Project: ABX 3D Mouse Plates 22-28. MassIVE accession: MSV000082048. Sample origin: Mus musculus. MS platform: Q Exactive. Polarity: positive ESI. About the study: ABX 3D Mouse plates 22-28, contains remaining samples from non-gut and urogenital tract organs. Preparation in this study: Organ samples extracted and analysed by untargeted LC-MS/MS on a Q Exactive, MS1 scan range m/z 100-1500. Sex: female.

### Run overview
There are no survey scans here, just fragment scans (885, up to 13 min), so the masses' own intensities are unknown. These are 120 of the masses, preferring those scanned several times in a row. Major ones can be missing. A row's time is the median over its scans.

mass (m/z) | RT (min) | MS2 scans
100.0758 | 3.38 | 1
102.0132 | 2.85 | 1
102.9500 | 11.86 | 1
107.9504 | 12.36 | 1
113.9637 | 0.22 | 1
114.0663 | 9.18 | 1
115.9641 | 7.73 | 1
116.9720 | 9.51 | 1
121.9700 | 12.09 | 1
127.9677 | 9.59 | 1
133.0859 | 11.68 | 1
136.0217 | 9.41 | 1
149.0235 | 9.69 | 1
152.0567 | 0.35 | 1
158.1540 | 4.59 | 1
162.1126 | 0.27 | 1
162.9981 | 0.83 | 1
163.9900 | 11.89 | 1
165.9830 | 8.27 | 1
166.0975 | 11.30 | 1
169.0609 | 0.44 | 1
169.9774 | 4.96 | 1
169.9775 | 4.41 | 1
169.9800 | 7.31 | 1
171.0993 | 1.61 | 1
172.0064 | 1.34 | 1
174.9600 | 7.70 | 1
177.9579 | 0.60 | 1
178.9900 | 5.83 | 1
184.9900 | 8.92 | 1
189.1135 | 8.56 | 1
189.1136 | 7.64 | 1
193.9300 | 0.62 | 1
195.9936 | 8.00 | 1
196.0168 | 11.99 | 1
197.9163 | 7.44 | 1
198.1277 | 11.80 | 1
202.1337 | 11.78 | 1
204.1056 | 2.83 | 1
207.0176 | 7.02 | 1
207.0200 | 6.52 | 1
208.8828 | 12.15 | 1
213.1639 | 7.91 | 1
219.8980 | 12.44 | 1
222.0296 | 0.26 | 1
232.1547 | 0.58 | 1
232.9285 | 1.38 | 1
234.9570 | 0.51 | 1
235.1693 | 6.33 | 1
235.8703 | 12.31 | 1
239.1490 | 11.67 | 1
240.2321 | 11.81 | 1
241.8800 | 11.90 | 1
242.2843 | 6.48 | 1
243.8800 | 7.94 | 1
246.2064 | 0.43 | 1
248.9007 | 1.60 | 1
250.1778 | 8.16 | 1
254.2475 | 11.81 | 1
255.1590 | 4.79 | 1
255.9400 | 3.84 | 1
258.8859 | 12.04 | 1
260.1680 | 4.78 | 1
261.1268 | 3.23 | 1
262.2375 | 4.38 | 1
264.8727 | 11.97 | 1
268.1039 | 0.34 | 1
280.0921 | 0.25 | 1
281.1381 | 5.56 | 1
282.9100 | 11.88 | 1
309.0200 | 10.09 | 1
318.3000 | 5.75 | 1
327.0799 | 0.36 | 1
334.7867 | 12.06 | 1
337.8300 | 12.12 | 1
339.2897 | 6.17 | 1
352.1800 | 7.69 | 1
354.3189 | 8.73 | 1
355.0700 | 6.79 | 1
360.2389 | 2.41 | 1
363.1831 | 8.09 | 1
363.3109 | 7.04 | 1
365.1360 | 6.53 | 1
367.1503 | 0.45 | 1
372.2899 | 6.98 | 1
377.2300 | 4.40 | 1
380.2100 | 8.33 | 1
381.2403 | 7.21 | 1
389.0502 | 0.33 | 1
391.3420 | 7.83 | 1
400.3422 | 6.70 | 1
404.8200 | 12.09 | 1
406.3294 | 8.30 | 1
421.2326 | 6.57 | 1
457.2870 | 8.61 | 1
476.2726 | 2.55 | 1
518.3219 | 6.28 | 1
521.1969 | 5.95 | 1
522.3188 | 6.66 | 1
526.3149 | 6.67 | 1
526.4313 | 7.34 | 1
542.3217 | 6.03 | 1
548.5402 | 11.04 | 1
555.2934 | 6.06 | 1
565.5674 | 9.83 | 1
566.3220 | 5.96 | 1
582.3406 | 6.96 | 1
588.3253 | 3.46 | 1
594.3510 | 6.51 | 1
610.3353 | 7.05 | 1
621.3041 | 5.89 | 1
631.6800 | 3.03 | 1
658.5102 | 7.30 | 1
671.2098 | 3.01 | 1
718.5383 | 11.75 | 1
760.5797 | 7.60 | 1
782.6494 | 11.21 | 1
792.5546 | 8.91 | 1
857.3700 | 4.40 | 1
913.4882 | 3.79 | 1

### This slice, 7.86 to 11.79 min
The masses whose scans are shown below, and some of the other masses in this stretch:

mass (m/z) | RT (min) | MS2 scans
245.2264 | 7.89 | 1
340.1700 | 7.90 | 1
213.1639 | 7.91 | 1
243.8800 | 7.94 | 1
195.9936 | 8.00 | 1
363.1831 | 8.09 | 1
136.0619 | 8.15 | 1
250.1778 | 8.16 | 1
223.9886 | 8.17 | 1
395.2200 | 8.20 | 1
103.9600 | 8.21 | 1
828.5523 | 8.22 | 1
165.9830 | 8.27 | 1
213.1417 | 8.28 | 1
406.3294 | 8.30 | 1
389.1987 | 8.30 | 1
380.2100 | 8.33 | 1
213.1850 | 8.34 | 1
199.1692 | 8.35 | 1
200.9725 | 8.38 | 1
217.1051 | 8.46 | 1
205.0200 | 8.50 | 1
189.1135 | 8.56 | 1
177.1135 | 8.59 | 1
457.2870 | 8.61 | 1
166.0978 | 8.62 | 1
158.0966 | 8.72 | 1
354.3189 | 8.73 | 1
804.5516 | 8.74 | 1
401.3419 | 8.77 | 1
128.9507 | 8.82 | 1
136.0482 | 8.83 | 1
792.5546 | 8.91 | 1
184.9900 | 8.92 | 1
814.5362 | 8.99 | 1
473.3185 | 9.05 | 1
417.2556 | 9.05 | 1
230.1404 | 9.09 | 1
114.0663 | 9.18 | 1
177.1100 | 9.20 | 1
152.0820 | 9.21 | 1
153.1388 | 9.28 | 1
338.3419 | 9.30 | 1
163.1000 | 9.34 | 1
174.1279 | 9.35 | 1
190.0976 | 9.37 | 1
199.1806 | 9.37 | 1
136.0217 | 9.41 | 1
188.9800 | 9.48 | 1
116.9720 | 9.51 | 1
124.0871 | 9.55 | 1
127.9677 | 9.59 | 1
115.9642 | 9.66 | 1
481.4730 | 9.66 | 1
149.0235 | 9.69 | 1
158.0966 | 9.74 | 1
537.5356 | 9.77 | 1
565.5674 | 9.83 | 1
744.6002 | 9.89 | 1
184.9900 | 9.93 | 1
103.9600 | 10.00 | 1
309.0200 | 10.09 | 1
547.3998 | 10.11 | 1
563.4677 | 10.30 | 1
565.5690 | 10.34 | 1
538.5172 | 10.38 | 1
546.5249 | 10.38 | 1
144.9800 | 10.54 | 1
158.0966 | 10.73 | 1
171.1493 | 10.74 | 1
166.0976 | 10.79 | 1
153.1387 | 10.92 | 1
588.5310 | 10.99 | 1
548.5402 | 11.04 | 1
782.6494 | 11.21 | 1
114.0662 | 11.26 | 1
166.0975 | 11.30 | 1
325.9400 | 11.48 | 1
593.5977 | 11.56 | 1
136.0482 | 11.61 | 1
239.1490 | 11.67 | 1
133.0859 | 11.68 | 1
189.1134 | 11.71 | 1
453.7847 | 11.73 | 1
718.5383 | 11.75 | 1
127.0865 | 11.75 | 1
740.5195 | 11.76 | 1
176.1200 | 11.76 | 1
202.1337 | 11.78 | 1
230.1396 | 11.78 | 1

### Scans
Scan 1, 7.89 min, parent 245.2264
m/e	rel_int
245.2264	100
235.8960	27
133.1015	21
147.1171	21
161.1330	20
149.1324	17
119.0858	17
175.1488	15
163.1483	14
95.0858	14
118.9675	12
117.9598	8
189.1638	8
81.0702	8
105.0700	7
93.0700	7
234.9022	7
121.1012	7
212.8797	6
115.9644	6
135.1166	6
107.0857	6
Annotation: The ion is C18H29+.
Candidates for C18H30O [M+H-H2O]+, with the chance of each: 0.14 octadeca-7,9,12,15-tetraen-6-ol, CCC=CCC=CCC=CC=CC(O)CCCCC; 0.09 octadeca-4,6,9,12-tetraen-3-ol, CCCCCC=CCC=CCC=CC=CC(O)CC; 0.77 something else
Peak formulas, by exact mass: 81.0702 C6H9+; 93.0700 C7H9+; 95.0858 C7H11+; 105.0700 C8H9+; 107.0857 C8H11+; 119.0858 C9H11+; 121.1012 C9H13+; 133.1015 C10H13+; 135.1166 C10H15+; 147.1171 C11H15+ (C7H14 lost); 149.1324 C11H17+ (C7H12 lost); 161.1330 C12H17+ (C6H12 lost); 163.1483 C12H19+ (C6H10 lost); 175.1488 C13H19+ (C5H10 lost); 189.1638 C14H21+ (C4H8 lost); 245.2264 precursor

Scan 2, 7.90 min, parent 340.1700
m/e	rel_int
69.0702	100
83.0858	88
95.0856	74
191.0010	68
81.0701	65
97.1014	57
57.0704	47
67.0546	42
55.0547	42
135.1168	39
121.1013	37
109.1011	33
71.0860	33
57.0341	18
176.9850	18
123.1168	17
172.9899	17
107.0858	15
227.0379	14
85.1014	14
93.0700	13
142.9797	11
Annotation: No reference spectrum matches. Formula candidates: C24H22NO+, score 0.86. If C24H22NO+: peaks explained: 135.1168 C10H15+, 121.1013 C9H13+, 109.1011 C8H13+, 107.0858 C8H11+, 97.1014 C7H13+, 95.0856 C7H11+, 93.0700 C7H9+, 85.1014 C6H13+, 83.0858 C6H11+, 81.0701 C6H9+, 71.0860 C5H11+, 69.0702 C5H9+, 67.0546 C5H7+, 57.0704 C4H9+, 57.0341 C3H5O+, 55.0547 C4H7+.

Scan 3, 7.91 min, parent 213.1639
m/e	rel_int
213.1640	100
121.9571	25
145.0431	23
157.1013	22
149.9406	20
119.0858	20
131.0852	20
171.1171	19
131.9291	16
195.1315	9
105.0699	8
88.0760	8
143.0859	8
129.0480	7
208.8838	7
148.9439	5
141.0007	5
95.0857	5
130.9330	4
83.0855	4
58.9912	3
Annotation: The ion is C16H21+. A better scan would help confirm this.

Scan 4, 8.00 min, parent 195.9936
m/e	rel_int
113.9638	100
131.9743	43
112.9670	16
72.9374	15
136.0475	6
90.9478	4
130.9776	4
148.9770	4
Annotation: Likely inorganic or metal-containing ion.

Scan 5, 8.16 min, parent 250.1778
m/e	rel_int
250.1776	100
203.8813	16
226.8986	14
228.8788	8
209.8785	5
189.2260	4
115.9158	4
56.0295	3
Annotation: The ion is C13H25NNaO2+. This ion alone may not settle the call.

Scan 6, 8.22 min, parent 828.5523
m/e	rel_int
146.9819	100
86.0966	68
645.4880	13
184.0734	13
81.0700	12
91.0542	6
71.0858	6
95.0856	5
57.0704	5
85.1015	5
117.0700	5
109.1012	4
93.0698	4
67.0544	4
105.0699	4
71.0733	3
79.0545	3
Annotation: C46H80NNaO8P+; most likely C46H80NO8P as [M+Na]+. No structure assigned.
Peak formulas, by exact mass: 57.0704 C4H9+; 67.0544 C5H7+; 71.0858 C5H11+; 81.0700 C6H9+; 85.1015 C6H13+; 86.0966 C5H12N+; 91.0542 C7H7+; 93.0698 C7H9+; 95.0856 C7H11+; 109.1012 C8H13+; 117.0700 C9H9+; 146.9819 C2H5NaO4P+

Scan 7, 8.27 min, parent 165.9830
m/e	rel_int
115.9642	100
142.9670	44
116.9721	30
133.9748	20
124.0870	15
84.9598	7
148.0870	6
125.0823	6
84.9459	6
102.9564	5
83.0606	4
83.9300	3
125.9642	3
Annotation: Likely inorganic or metal-containing ion.

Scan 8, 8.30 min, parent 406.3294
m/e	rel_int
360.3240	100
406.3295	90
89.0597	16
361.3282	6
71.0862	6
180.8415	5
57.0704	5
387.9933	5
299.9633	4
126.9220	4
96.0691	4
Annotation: C23H45NNaO3+; most likely C23H45NO3 as [M+Na]+. No structure assigned. A better scan would help confirm this.
Candidates for C23H45NO3 [M+Na]+, with the chance of each: 0.25 Serinolamide A, CCCCCCCCCCCCCC=CCCC(=O)N(C)C(CO)COC; 0.07 11-(dodecanoylamino)undecanoic acid, CCCCCCCCCCCC(=O)NCCCCCCCCCCC(=O)O; 0.68 something else
Peak formulas, by exact mass: 57.0704 C4H9+; 71.0862 C5H11+; 360.3240 C22H43NNaO+ (CH2O2 lost); 406.3295 precursor

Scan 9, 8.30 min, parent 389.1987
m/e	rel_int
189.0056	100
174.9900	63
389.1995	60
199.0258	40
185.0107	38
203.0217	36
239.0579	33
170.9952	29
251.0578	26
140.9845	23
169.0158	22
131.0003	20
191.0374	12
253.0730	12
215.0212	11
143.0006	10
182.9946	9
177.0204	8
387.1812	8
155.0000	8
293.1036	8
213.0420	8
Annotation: Likely metal adduct ion.

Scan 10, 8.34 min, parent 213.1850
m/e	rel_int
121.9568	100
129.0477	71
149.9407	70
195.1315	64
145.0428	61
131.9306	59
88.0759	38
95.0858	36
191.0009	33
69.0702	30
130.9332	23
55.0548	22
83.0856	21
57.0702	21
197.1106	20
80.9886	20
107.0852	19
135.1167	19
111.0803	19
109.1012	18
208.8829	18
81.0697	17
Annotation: The ion is C13H25O2+. A better scan would help confirm this. Some main peaks are unassigned, so the spectrum may be mixed.

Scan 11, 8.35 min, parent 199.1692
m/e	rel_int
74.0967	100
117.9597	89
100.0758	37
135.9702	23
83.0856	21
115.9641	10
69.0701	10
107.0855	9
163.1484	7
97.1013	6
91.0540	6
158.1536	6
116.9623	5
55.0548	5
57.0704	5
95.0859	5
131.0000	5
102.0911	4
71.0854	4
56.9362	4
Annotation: C12H23O2+; most likely C12H22O2 as [M+H]+. No structure assigned. Some main peaks are unassigned, so the spectrum may be mixed.

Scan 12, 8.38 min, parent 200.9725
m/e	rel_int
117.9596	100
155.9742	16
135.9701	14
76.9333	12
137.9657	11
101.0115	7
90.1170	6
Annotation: Likely inorganic or metal-containing ion.

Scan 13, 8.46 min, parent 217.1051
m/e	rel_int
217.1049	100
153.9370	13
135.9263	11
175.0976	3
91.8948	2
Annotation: Likely inorganic or metal-containing ion. A better scan would help confirm this.

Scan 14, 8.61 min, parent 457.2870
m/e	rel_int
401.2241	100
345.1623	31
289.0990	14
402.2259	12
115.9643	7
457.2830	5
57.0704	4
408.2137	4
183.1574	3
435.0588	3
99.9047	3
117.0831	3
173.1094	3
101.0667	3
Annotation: Ion formula probably C28H42O3P+.
Candidates for C28H41O3P [M+H]+, with the chance of each: 0.27 CC(C)(C)c1cc(C(C)(C)C)c2op(O)oc3c(C(C)(C)C)cc(C(C)(C)C)cc3c2c1; 0.73 something else
Peak formulas, by exact mass: 289.0990 C16H18O3P+; 345.1623 C20H26O3P+; 401.2241 C24H34O3P+ (C4H8 lost); 457.2830 precursor

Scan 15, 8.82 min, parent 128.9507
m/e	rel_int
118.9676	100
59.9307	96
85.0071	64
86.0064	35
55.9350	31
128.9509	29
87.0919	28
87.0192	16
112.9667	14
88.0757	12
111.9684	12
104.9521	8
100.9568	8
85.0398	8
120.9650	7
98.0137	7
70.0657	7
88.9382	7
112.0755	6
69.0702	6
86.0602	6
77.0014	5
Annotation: Likely inorganic or metal-containing ion.

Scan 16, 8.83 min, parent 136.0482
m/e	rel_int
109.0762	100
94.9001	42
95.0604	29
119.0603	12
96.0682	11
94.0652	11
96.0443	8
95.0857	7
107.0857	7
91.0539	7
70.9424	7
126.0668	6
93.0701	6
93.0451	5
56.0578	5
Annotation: The ion is C4H7N3NaO+. This ion alone may not settle the call.

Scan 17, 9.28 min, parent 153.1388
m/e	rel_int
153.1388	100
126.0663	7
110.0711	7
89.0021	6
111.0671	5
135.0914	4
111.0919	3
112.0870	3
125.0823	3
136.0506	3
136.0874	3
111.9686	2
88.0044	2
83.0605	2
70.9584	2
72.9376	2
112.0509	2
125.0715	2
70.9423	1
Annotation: The ion is C9H17N2+. This ion alone may not settle the call.

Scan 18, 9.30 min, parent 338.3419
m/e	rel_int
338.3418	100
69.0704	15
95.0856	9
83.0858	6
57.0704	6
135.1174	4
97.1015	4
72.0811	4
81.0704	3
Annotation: C22H44NO+; most likely C22H43NO as [M+H]+. No structure assigned.
Peak formulas, by exact mass: 57.0704 C4H9+; 69.0704 C5H9+; 72.0811 C4H10N+; 81.0704 C6H9+; 83.0858 C6H11+; 95.0856 C7H11+; 97.1015 C7H13+; 135.1174 C10H15+; 338.3418 precursor

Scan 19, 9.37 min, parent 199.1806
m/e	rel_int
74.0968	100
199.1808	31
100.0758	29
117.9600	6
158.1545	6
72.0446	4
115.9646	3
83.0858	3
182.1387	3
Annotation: C11H23N2O+; most likely C11H22N2O as [M+H]+. No structure assigned.
Candidates for C11H22N2O [M+H]+, with the chance of each: 0.36 3-cyclohexyl-1,1-diethylurea, CCN(CC)C(=O)NC1CCCCC1; 0.64 something else
Peak formulas, by exact mass: 72.0446 C3H6NO+; 74.0968 C4H12N+; 100.0758 C5H10NO+ (C6H13N lost); 158.1545 C9H20NO+ (C2H3N lost); 199.1808 precursor

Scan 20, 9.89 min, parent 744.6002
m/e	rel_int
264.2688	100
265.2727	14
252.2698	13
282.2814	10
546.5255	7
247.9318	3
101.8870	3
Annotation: C42H82NO9+; most likely C42H81NO9 as [M+H]+. No structure assigned. Class: Sphingolipids. A better scan would help confirm this.
Peak formulas, by exact mass: 252.2698 C17H34N+; 264.2688 C18H34N+; 546.5255 C36H68NO2+

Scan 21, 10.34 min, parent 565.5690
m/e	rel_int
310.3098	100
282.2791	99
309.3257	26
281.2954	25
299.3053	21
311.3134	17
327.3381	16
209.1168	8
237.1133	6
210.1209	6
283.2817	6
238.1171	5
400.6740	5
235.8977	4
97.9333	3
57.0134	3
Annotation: Likely N-[2-(hexadecanoylamino)ethyl]octadecanamide, CCCCCCCCCCCCCCCCCC(=O)NCCNC(=O)CCCCCCCCCCCCCCC or a close isomer (C36H72N2O2, [M+H]+). Class: Fatty Acyls.
Peak formulas, by exact mass: 281.2954 C18H37N2+; 282.2791 C18H36NO+; 299.3053 C18H39N2O+; 310.3098 C20H40NO+; 327.3381 C20H43N2O+

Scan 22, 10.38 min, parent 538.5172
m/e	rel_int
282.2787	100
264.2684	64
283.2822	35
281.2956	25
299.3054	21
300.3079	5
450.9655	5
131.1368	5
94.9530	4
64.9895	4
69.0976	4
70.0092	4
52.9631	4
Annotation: Tentatively the lipid Cer 34:1;O2 (C34H67NO3, [M+H]+).
Peak formulas, by exact mass: 264.2684 C18H34N+; 282.2787 C18H36NO+

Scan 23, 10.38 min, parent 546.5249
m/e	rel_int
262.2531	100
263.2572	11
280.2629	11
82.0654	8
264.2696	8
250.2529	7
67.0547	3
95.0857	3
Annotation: Tentatively the lipid Cer 36:2;O2 (C36H69NO3, [M+H-H2O]+).
Peak formulas, by exact mass: 82.0654 C5H8N+; 250.2529 C17H32N+; 262.2531 C18H32N+; 264.2696 C18H34N+; 280.2629 C18H34NO+

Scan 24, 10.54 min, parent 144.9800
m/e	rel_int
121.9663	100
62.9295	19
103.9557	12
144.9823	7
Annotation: Likely inorganic or metal-containing ion. A better scan would help confirm this.

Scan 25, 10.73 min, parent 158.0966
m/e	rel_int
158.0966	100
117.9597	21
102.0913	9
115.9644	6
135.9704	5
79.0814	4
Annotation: Likely inorganic or metal-containing ion. A better scan would help confirm this.

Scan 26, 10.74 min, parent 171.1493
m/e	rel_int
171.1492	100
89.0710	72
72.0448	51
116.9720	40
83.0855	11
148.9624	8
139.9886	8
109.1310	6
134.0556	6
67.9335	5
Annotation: [M+H]+ of C9H18N2O; best candidate, uncertain: 3-Cyclohexyl-1,1-dimethylurea, CN(C)C(=O)NC1CCCCC1.
Candidates for C9H18N2O [M+H]+, with the chance of each: 0.56 3-Cyclohexyl-1,1-dimethylurea, CN(C)C(=O)NC1CCCCC1; 0.44 something else
Peak formulas, by exact mass: 72.0448 C3H6NO+ (C6H13N lost); 83.0855 C6H11+ (C3H8N2O lost); 89.0710 C3H9N2O+ (C6H10 lost); 171.1492 precursor

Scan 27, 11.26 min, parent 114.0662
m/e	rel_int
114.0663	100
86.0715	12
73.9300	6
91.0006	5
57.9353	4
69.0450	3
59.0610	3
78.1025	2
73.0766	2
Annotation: C4H8N3O+; most likely C4H7N3O as [M+H]+. No structure assigned.

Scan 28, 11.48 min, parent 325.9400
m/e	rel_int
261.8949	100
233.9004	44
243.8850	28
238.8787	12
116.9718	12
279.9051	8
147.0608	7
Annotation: Likely inorganic or metal-containing ion.

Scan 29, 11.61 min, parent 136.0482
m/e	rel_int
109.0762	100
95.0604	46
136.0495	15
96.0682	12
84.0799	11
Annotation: The ion is C4H7N3NaO+. This ion alone may not settle the call.

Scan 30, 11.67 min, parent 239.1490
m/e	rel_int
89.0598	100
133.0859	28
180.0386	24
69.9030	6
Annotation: [M+H]+ of C10H22O6; best candidate, uncertain: pentaethylene glycol, OCCOCCOCCOCCOCCO.
Candidates for C10H22O6 [M+H]+, with the chance of each: 0.65 pentaethylene glycol, OCCOCCOCCOCCOCCO; 0.35 something else
Peak formulas, by exact mass: 89.0598 C4H9O2+; 133.0859 C6H13O3+

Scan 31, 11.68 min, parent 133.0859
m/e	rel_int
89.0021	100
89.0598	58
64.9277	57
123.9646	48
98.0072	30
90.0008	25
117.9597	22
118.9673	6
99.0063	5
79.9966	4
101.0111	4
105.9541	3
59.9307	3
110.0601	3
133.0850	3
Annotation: The ion is C6H13O3+. May be an in-source fragment. Some main peaks are unassigned, so the spectrum may be mixed.

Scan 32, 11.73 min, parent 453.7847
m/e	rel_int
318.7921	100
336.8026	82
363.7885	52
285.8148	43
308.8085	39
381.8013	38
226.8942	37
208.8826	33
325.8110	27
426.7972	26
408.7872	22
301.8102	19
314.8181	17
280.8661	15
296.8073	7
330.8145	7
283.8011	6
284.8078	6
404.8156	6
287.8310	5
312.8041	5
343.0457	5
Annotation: Likely inorganic or metal-containing ion.

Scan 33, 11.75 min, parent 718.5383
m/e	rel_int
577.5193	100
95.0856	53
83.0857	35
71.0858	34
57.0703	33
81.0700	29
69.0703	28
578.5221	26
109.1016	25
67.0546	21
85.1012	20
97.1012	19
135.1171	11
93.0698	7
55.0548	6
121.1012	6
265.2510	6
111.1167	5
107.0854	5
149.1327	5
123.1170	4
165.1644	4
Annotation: Lipid: PE 34:1 (C39H76NO8P, [M+H]+).
Peak formulas, by exact mass: 55.0548 C4H7+; 57.0703 C4H9+; 67.0546 C5H7+; 69.0703 C5H9+; 71.0858 C5H11+; 81.0700 C6H9+; 83.0857 C6H11+; 85.1012 C6H13+; 93.0698 C7H9+; 95.0856 C7H11+; 97.1012 C7H13+; 107.0854 C8H11+; 109.1016 C8H13+; 111.1167 C8H15+; 121.1012 C9H13+; 123.1170 C9H15+; 135.1171 C10H15+; 149.1327 C11H17+; 165.1644 C12H21+; 577.5193 C37H69O4+

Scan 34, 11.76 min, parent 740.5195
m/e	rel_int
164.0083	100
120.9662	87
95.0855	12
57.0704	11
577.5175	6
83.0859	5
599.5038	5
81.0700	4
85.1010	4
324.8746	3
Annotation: Appears at about the same time as scan 33, and together they fit one molecule, C39H76NO8P, as [M+H]+ there and [M+Na]+ here. That would make the ion C39H76NNaO8P+.
Peak formulas, by exact mass: 57.0704 C4H9+; 81.0700 C6H9+; 83.0859 C6H11+; 95.0855 C7H11+; 164.0083 C2H8NNaO4P+; 577.5175 C35H70NaO4+

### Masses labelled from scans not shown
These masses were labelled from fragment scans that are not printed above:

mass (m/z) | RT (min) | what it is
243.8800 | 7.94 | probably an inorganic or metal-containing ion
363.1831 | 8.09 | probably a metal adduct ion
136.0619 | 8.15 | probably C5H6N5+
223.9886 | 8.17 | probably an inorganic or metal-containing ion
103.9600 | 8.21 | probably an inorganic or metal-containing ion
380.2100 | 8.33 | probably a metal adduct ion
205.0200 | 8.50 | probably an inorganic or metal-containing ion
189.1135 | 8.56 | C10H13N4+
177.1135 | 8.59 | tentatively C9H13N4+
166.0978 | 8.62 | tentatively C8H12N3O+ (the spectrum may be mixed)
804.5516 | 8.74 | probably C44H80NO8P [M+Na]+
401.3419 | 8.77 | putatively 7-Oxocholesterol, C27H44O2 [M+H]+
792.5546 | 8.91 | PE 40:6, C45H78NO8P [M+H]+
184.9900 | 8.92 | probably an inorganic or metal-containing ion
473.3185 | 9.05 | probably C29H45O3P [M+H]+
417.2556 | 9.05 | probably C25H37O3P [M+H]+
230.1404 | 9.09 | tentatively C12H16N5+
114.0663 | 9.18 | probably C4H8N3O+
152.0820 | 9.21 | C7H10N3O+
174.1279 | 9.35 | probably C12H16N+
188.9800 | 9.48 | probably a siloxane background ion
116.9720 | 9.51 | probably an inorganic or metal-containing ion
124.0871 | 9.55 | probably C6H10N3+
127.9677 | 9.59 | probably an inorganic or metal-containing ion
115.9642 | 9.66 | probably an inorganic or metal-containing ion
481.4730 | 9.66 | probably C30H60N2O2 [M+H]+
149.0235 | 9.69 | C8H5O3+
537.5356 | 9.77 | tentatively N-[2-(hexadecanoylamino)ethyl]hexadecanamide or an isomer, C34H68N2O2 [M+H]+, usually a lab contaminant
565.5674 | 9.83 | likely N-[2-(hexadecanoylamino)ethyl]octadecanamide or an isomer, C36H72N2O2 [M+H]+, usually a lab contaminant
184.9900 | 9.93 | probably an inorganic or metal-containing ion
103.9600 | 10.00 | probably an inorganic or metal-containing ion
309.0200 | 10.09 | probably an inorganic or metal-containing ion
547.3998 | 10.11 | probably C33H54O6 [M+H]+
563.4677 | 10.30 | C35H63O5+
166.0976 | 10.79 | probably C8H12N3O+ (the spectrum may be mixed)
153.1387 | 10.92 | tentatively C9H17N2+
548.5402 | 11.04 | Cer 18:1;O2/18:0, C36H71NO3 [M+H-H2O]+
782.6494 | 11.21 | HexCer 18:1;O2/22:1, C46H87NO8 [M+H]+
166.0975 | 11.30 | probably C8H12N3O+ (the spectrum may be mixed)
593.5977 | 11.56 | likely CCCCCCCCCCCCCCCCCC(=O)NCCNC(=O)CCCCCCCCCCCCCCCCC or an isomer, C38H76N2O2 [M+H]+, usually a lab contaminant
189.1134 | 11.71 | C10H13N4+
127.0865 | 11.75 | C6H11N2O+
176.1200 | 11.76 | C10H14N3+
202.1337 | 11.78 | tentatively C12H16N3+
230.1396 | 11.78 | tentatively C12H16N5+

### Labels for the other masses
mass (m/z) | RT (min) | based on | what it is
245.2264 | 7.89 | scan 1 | C18H29+
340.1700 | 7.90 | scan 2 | unassigned
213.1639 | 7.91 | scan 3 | probably C16H21+
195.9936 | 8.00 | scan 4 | probably an inorganic or metal-containing ion
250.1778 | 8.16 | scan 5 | probably C13H25NNaO2+
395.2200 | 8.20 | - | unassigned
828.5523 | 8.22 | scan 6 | probably C46H80NO8P [M+Na]+
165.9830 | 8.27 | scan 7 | probably an inorganic or metal-containing ion
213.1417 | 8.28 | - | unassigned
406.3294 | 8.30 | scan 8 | probably C23H45NO3 [M+Na]+
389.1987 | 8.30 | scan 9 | probably a metal adduct ion
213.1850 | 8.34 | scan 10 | probably C13H25O2+ (the spectrum may be mixed)
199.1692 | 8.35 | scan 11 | probably C12H22O2 [M+H]+ (the spectrum may be mixed)
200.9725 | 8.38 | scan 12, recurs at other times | probably an inorganic or metal-containing ion (perhaps background, or a peak's tail)
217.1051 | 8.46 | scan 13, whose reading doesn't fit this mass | unassigned
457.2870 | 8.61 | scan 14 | tentatively C28H42O3P+
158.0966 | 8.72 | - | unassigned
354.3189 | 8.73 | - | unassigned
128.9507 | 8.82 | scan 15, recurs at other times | probably an inorganic or metal-containing ion (perhaps background, or a peak's tail)
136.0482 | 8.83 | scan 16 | probably C4H7N3NaO+
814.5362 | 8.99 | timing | probably [M+Na]+ of the molecule that gives 792.5546 (PE 40:6)
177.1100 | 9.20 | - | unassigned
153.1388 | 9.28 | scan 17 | probably C9H17N2+
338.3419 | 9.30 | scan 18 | probably C22H43NO [M+H]+
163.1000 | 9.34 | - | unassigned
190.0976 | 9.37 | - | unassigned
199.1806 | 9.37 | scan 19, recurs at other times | probably C11H22N2O [M+H]+ (perhaps background, or a peak's tail)
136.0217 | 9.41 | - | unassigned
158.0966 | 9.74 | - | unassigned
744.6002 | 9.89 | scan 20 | probably C42H81NO9 [M+H]+
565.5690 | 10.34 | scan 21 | likely N-[2-(hexadecanoylamino)ethyl]octadecanamide or an isomer, C36H72N2O2 [M+H]+, usually a lab contaminant
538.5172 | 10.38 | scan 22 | tentatively Cer 34:1;O2, C34H67NO3 [M+H]+
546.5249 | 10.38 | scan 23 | tentatively Cer 36:2;O2, C36H69NO3 [M+H-H2O]+
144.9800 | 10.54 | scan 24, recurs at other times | probably an inorganic or metal-containing ion (perhaps background, or a peak's tail)
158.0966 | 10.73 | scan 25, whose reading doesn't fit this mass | unassigned
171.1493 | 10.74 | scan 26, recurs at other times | tentatively 3-Cyclohexyl-1,1-dimethylurea, C9H18N2O [M+H]+ (perhaps background, or a peak's tail)
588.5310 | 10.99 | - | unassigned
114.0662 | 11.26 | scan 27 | probably C4H7N3O [M+H]+
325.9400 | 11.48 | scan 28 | probably an inorganic or metal-containing ion
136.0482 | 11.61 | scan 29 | probably C4H7N3NaO+
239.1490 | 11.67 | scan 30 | tentatively pentaethylene glycol, C10H22O6 [M+H]+, usually a lab contaminant
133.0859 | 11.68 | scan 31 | probably C6H13O3+ (the spectrum may be mixed)
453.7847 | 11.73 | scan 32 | probably an inorganic or metal-containing ion
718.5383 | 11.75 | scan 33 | PE 34:1, C39H76NO8P [M+H]+
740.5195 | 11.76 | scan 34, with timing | probably [M+Na]+ of the molecule that gives 718.5383 (PE 34:1)

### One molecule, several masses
- At 8.91 min, 2 masses probably come from one molecule, PE 40:6 (C45H78NO8P): 792.5546 [M+H]+ and 814.5362 [M+Na]+.
- At 11.75 min, 2 masses probably come from one molecule, PE 34:1 (C39H76NO8P): 718.5383 [M+H]+ and 740.5195 [M+Na]+.